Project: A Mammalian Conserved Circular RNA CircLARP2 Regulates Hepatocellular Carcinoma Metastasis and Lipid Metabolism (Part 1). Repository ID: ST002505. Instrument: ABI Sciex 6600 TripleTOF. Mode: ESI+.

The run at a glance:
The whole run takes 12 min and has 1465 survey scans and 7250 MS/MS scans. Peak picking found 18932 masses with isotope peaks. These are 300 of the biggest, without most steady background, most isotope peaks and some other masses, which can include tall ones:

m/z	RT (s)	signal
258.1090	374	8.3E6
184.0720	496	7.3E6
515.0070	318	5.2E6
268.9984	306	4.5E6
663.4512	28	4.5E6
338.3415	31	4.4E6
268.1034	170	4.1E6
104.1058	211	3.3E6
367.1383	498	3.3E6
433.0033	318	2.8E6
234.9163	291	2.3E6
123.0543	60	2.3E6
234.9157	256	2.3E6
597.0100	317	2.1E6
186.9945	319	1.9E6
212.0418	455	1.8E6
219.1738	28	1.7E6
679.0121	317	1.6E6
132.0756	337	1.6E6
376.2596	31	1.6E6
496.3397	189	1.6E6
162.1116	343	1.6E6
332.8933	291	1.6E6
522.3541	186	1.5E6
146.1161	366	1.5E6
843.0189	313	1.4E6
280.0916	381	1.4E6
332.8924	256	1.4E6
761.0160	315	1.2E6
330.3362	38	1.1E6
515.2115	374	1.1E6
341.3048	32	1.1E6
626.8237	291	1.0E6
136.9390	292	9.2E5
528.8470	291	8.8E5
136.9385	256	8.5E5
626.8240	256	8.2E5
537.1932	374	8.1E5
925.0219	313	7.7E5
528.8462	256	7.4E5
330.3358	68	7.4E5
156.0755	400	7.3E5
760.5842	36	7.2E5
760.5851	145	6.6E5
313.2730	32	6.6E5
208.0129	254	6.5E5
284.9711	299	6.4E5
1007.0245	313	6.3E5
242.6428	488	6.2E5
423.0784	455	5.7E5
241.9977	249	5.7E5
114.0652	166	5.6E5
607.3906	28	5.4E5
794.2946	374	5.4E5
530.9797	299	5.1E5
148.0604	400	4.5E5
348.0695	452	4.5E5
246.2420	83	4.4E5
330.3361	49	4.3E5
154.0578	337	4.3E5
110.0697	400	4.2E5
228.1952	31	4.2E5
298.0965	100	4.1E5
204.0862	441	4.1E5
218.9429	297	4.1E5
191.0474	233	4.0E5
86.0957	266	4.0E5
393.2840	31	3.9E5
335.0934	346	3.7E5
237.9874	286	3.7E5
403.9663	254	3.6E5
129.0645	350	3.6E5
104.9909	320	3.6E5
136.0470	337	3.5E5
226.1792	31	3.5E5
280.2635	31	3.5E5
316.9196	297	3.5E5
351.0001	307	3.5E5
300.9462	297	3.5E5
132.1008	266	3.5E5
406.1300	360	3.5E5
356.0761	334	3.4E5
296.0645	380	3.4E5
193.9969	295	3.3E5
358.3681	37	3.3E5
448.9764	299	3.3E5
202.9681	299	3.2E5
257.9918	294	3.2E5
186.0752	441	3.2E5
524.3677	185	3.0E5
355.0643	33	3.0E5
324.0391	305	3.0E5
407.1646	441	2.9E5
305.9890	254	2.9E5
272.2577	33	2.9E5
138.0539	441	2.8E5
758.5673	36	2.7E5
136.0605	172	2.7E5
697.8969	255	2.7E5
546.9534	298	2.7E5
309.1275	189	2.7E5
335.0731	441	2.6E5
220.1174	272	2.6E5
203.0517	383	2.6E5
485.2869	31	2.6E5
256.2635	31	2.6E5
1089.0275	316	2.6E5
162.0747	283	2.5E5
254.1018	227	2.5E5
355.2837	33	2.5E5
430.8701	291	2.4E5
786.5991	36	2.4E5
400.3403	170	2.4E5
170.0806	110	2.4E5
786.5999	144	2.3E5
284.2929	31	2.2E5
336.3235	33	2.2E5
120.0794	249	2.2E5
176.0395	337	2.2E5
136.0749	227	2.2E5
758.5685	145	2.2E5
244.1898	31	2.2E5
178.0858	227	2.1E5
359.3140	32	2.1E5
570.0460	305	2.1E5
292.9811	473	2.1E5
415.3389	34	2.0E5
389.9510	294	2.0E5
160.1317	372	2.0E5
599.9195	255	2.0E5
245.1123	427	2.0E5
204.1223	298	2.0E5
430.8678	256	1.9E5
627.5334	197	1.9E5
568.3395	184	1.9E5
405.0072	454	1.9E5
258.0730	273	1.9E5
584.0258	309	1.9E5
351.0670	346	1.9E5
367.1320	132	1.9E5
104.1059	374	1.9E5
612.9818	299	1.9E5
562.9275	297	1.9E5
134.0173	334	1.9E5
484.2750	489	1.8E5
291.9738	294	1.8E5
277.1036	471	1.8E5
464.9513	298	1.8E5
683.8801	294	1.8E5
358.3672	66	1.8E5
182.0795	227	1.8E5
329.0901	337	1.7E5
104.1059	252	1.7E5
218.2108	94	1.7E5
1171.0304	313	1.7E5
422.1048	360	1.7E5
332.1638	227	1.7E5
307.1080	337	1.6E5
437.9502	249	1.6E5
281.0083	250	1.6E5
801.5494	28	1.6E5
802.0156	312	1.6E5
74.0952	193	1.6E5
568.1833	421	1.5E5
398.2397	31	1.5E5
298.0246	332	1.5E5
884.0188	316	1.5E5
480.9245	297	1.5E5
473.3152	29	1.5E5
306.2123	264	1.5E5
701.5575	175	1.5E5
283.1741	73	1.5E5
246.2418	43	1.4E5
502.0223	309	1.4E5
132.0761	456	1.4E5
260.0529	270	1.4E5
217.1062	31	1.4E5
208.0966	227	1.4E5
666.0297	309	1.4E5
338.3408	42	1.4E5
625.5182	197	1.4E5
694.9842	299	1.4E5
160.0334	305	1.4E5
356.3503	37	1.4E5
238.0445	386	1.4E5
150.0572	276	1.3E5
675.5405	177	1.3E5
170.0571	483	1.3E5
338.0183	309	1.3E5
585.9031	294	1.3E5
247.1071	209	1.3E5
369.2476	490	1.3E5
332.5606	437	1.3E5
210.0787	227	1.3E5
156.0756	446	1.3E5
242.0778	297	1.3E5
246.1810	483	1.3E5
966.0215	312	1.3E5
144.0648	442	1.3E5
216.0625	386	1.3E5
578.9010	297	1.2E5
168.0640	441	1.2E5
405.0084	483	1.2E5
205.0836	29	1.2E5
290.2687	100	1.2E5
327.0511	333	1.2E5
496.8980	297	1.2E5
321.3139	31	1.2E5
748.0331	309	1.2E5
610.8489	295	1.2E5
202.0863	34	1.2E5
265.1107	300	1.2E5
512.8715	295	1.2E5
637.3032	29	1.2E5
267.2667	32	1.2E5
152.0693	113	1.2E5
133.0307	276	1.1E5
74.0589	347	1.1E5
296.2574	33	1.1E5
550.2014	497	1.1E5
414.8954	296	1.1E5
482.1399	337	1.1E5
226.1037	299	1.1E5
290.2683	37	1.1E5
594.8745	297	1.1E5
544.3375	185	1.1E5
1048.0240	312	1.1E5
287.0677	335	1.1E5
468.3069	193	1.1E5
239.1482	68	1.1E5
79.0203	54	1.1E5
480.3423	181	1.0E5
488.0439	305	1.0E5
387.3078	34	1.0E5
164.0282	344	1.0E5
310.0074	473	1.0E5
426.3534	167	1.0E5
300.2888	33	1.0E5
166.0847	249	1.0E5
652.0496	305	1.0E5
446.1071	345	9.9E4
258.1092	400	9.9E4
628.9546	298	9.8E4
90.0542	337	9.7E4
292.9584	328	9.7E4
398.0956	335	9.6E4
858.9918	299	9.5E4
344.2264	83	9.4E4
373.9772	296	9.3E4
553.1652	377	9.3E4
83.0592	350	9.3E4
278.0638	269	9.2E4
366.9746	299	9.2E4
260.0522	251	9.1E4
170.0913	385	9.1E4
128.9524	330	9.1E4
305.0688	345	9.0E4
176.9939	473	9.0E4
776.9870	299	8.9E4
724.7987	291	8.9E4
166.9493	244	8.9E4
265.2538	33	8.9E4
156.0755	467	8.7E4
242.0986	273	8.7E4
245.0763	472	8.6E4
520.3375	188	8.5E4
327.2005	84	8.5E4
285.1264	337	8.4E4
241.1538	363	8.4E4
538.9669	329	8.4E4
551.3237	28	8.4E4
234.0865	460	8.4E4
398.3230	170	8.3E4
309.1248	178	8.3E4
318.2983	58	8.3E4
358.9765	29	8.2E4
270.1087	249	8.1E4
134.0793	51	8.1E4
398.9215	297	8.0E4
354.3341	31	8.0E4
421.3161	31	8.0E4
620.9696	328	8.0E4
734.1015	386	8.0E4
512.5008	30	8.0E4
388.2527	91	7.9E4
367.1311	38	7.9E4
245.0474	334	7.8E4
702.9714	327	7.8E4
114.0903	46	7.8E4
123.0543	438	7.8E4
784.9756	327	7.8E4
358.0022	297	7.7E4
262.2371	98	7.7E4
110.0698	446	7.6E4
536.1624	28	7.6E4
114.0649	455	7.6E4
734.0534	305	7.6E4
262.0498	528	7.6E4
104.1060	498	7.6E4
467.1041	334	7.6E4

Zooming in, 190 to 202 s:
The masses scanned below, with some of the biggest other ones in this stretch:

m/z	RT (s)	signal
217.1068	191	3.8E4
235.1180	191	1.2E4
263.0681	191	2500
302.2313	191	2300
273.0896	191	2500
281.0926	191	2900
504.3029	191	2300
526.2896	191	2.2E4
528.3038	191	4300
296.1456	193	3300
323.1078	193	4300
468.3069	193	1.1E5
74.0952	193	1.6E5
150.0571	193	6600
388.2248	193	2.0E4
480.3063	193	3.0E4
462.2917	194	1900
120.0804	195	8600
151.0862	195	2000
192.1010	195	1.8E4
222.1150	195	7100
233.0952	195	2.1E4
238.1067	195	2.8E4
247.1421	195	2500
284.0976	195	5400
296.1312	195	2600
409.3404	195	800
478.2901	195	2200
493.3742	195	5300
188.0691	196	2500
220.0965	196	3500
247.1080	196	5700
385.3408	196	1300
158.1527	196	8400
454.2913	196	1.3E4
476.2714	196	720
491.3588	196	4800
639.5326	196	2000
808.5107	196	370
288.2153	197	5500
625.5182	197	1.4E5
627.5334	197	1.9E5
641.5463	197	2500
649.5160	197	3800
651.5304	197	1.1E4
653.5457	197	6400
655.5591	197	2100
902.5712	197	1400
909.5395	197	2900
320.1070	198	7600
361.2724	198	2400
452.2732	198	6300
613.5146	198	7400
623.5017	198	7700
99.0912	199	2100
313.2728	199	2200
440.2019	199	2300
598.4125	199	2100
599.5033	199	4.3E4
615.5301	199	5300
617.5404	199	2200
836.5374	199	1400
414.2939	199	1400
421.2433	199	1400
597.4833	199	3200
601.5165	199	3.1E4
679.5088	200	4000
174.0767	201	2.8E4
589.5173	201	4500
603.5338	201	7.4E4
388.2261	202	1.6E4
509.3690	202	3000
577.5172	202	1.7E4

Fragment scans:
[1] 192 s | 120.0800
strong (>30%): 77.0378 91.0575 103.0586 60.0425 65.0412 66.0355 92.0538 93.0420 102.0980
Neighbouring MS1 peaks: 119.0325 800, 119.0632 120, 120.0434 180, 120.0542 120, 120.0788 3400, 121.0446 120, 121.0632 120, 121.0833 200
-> Ion formula C8H10N+; adduct and structure open. Much of the strong signal is not assigned to this ion.

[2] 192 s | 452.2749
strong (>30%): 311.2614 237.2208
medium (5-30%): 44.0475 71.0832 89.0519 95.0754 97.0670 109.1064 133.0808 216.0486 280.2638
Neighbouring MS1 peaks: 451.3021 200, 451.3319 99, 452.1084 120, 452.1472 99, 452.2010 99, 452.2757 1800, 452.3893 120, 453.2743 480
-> Fragments: 280.2638 C18H34NO+, 237.2208 C16H29O+. Ion formula C21H43NO7P+; adduct and structure open.

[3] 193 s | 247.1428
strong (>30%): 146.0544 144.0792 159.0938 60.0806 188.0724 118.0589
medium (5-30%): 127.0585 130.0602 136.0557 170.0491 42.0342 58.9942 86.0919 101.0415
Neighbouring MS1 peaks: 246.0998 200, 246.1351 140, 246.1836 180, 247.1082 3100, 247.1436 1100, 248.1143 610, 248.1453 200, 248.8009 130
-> Ion formula C12H24O3P+; adduct and structure open. May be an in-source fragment. Much of the strong signal is not assigned to this ion. The spectrum may be mixed.

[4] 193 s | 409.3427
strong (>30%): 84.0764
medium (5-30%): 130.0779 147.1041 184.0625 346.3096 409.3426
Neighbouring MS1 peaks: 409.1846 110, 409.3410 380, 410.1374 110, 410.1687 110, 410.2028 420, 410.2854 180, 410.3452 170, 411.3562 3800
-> Tentative composition C24H45N2O3+. A better scan would help confirm this. The spectrum may be mixed.

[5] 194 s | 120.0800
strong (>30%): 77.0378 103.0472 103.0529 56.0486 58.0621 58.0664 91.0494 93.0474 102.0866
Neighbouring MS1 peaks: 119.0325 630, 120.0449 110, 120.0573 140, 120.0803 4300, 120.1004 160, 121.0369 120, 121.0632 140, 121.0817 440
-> Neutral losses: NH3 to 103.0529. Fragments: 103.0529 C8H7+, 77.0378 C6H5+. Tentative composition C8H10N+.

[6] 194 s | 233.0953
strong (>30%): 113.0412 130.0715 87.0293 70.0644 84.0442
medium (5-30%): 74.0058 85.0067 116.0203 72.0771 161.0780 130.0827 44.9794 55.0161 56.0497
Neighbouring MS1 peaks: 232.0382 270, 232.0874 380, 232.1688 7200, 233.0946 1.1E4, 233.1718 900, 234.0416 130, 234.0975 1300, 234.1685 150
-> Peaks explained: 113.0412 C6H9S+, 84.0442 C4H6NO+, 74.0058 C2H4NS+, 70.0644 C4H8N+, 56.0497 C3H6N+, 44.9794 CHS+. C9H17N2O3S+; most likely C9H16N2O3S as [M+H]+. No structure assigned.

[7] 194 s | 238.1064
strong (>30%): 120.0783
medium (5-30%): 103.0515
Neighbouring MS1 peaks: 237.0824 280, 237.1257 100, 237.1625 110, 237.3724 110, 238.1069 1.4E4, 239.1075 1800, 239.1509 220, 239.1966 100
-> Ion formula C12H16NO4+; adduct and structure open. Likely class: Carboxylic acids and derivatives.

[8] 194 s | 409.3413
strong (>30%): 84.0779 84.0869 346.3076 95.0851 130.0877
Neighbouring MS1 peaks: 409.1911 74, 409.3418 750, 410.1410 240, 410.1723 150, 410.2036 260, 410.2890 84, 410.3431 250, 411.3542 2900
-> Assigned ions: 346.3076 C23H40NO+, 95.0851 C7H11+. Ion formula C24H45N2O3+; adduct and structure open.

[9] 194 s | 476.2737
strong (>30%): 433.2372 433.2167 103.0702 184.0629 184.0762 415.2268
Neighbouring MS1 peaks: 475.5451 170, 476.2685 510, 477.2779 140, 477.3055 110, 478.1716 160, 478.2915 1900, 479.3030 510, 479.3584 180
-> Tentative composition C21H44NNaO7P+. Much of the strong signal is not assigned to this ion.

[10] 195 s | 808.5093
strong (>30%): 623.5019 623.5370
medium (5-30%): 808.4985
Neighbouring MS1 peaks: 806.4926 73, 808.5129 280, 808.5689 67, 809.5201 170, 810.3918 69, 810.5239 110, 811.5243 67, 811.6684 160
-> Tentatively the lipid PS 36:3 (C42H76NO10P, [M+Na]+). This ion alone may not settle the call.

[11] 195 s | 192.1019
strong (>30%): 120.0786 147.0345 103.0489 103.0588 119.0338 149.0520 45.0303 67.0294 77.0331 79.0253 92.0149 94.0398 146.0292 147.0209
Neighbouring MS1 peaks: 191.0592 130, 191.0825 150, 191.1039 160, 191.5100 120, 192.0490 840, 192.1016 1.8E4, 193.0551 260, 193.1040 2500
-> Tentative composition C11H14NO2+. A better scan would help confirm this. Much of the strong signal is not assigned to this ion.

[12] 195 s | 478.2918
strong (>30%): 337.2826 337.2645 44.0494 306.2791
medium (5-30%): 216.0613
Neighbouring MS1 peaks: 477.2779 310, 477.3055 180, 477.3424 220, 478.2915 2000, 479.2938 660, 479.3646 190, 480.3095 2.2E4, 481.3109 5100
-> Fragment formulas: 306.2791 C20H36NO+, 44.0494 C2H6N+. Ion formula C23H45NO7P+; adduct and structure open. Likely class: Glycerophospholipids.

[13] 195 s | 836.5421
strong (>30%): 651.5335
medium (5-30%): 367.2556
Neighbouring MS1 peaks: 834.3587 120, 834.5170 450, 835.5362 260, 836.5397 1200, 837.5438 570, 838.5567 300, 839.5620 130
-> Ion formula C46H79NO10P+; adduct and structure open. A better scan would help confirm this.

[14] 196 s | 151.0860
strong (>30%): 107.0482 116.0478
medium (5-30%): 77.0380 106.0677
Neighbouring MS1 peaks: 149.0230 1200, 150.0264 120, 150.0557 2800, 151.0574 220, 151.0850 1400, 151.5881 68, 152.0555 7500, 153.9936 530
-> Fragment formulas: 107.0482 C7H7O+, 77.0380 C6H5+. Ion formula C8H11N2O+; adduct and structure open.

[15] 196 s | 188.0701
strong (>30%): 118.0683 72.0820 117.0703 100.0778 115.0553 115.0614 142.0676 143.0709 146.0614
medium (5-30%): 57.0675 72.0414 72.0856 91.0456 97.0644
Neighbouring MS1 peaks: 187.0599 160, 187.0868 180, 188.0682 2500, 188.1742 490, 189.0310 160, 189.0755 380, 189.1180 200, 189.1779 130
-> Peaks explained: 117.0703 C9H9+, 115.0553 C9H7+. Ion formula C11H10NO2+; adduct and structure open. Much of the strong signal is not assigned to this ion.

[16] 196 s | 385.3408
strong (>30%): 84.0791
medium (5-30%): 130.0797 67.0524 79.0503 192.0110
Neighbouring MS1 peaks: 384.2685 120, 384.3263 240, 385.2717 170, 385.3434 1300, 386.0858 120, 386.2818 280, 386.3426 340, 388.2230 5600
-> Ion formula C22H45N2O3+; adduct and structure open. A better scan would help confirm this.

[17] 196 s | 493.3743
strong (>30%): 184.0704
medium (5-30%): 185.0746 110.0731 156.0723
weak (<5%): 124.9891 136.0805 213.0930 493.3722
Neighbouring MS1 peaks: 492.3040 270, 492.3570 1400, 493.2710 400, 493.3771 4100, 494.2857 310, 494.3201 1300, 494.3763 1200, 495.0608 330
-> Tentative composition C25H54N2O5P+. Much of the strong signal is not assigned to this ion.

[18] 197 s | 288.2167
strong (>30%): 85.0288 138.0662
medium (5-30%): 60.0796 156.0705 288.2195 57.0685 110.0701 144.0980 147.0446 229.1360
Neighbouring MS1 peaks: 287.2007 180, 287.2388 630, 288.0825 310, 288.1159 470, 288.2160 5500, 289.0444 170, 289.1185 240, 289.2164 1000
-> Ion formula C15H30NO4+; adduct and structure open. A better scan would help confirm this.

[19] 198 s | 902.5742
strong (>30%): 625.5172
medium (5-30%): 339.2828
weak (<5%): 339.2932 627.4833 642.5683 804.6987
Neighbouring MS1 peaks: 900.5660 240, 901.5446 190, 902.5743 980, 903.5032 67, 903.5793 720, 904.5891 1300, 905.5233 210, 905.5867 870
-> [M+NH4]+ of PI 38:5, C47H81O13P (rule-based lipid annotation).

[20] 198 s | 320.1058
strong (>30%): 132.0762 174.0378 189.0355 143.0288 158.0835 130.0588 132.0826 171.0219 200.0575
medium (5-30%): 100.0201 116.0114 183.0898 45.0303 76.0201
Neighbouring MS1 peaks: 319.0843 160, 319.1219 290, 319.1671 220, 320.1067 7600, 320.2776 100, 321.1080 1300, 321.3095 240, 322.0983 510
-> Fragments: 174.0378 C10H8NS+, 132.0762 C4H10N3O2+. C15H18N3O3S+; most likely C15H17N3O3S as [M+H]+. No structure assigned.
Ranked candidates for C15H17N3O3S [M+H]+:
- O=C(O)CNC(=O)C1CSC(Cc2c[nH]c3ccccc23)N1 (in silico), p=0.22
- other, p=0.78

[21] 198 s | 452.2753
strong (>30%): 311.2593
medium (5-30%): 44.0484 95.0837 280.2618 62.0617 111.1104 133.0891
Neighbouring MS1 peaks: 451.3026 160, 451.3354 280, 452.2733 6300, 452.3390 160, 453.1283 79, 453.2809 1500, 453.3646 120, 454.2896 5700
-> Peaks explained: 311.2593 C19H35O3+, 280.2618 C18H34NO+, 44.0484 C2H6N+. Fragments are those of a lysophosphatidylethanolamine. Mass fits LPE 16:1, C21H42NO7P, as [M+H]+.

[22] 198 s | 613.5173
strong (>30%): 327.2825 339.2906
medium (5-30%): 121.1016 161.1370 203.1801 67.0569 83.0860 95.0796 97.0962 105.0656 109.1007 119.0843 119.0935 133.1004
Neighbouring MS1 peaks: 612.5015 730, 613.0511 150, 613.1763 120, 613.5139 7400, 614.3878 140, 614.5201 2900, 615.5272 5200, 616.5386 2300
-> Low-mass fragments fit 121.1016 C9H13+, 83.0860 C6H11+.

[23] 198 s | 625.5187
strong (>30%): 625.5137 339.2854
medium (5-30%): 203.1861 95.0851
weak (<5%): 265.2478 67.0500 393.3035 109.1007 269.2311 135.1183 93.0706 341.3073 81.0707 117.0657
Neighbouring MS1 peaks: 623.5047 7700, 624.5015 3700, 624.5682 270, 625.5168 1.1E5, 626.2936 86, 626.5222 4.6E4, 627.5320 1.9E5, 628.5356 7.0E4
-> Ion formula C39H70NaO4+; adduct and structure open. This ion alone may not settle the call.

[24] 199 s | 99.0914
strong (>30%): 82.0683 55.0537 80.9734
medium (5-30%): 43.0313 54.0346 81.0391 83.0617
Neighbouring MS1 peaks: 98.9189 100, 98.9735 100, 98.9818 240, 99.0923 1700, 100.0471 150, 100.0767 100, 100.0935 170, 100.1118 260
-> Neutral losses: C2H7N to 54.0346. Low-mass fragments fit 83.0617 C4H7N2+, 55.0537 C4H7+, 54.0346 C3H4N+.

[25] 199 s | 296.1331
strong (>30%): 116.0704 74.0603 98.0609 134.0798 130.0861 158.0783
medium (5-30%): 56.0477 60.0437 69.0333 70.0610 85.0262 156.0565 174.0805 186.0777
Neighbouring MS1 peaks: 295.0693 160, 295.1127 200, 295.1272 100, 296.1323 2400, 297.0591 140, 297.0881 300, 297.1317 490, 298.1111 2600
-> Neutral losses: C6H10O5 to 134.0798, C6H12O6 to 116.0704. Low-mass fragments fit 134.0798 C5H12NO3+, 116.0704 C5H10NO2+, 98.0609 C5H8NO+, 74.0603 C3H8NO+, 60.0437 C2H6NO+.

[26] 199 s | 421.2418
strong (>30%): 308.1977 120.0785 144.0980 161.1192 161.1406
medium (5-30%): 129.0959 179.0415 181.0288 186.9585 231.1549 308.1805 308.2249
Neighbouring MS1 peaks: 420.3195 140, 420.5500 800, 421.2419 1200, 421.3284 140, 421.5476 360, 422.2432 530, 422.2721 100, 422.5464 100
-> C21H33N4O5+; most likely C21H32N4O5 as [M+H]+. No structure assigned. A better scan would help confirm this. The spectrum may be mixed.
Ranked candidates for C21H32N4O5 [M+H]+:
- COC(=O)C(CCCCN)NC(=O)C(Cc1ccccc1)NC(=O)C(C)NC(C)=O (in silico), p=0.19
- other, p=0.81

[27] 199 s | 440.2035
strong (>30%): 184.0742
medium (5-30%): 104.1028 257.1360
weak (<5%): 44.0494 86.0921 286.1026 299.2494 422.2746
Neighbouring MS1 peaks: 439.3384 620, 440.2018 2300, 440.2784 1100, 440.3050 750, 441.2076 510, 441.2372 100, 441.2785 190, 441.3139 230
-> Ranked ion formulas (unconfirmed): C21H34N3O3S2+, score 0.10.

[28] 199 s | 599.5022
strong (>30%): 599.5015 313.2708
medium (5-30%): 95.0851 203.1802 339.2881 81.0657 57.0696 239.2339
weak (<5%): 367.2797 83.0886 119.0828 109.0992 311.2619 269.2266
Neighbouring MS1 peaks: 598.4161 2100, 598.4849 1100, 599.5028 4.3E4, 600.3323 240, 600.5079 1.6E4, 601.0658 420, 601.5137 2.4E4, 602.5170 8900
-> Tentative composition C37H68NaO4+. This ion alone may not settle the call.

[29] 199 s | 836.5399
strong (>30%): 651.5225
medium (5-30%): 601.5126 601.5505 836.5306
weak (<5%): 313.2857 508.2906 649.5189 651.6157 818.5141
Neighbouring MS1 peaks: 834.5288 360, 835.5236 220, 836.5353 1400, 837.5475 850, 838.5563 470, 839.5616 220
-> Tentative composition C46H79NO10P+. Likely class: Glycerophospholipids. A better scan would help confirm this.

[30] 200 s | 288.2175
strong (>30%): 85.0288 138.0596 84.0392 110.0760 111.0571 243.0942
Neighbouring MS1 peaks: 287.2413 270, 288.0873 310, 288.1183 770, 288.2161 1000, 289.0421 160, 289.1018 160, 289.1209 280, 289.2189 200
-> Ion formula C15H30NO4+; adduct and structure open. A better scan would help confirm this. Much of the strong signal is not assigned to this ion. The spectrum may be mixed.

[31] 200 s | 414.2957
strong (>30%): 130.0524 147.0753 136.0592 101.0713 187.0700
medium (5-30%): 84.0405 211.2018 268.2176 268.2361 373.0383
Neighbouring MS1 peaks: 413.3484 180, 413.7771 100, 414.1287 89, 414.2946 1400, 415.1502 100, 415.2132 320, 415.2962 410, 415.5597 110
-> Neutral losses: C6H10O4 to 268.2361. Peaks explained: 147.0753 C5H11N2O3+, 136.0592 C4H10NO4+. C21H40N3O5+; most likely C21H39N3O5 as [M+H]+. No structure assigned. Likely class: Carboxylic acids and derivatives.
Ranked candidates for C21H39N3O5 [M+H]+:
- CCCCCCCCCCCCCC(=O)NC(CCC(N)=O)C(=O)NCC(=O)O (in silico), p=0.09
- CCCCCCCCCCCCCC(=O)NCC(=O)NC(CCC(N)=O)C(=O)O (in silico), p=0.08
- other, p=0.83

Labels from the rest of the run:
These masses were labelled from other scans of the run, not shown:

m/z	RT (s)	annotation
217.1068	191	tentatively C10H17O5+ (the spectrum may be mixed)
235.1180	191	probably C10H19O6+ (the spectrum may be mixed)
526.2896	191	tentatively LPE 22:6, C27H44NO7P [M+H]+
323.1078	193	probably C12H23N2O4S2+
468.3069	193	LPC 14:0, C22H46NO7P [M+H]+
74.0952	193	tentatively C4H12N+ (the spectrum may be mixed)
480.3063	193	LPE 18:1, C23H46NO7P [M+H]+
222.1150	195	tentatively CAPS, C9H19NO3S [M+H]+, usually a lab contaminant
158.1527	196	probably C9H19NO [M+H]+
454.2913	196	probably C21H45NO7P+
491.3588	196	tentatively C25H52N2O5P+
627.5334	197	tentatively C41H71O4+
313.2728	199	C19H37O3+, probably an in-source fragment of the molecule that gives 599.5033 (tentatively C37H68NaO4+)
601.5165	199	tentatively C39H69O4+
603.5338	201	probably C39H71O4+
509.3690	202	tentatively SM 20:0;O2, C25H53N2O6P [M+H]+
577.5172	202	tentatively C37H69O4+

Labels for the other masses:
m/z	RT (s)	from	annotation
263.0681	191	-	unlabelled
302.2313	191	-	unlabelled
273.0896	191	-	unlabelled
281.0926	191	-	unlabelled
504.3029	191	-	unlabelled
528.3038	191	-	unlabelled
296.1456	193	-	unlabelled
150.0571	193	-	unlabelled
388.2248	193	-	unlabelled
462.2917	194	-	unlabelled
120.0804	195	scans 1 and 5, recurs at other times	probably C8H10N+ (the spectrum may be mixed) (perhaps background, or a peak's tail)
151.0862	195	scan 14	C8H11N2O+
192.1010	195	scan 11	tentatively C11H14NO2+ (the spectrum may be mixed)
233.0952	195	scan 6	probably C9H16N2O3S [M+H]+
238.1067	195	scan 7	C12H16NO4+
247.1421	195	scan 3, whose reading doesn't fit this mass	unlabelled
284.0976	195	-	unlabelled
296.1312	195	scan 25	unlabelled
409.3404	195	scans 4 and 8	tentatively C24H45N2O3+ (the spectrum may be mixed)
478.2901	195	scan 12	C23H45NO7P+
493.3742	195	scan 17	tentatively C25H54N2O5P+ (the spectrum may be mixed)
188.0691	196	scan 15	probably C11H10NO2+ (the spectrum may be mixed)
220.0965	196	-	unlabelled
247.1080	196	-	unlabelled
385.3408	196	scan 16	probably C22H45N2O3+
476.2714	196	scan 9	tentatively C21H44NNaO7P+ (the spectrum may be mixed)
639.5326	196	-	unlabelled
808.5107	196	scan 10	tentatively PS 36:3, C42H76NO10P [M+Na]+
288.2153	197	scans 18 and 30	probably C15H30NO4+
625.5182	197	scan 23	probably C39H70NaO4+
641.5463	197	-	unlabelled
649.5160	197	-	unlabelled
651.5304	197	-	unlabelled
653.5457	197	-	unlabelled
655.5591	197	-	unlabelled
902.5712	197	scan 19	PI 38:5, C47H81O13P [M+NH4]+
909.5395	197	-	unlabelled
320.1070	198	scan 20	probably C15H17N3O3S [M+H]+
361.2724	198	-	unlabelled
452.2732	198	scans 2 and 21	LPE 16:1, C21H42NO7P [M+H]+
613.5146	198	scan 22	unlabelled
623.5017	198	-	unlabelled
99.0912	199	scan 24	unlabelled
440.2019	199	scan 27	unlabelled
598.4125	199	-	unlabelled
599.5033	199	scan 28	tentatively C37H68NaO4+
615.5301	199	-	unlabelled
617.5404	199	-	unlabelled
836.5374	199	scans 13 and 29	probably C46H79NO10P+
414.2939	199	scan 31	probably C21H39N3O5 [M+H]+
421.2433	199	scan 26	probably C21H32N4O5 [M+H]+ (the spectrum may be mixed)
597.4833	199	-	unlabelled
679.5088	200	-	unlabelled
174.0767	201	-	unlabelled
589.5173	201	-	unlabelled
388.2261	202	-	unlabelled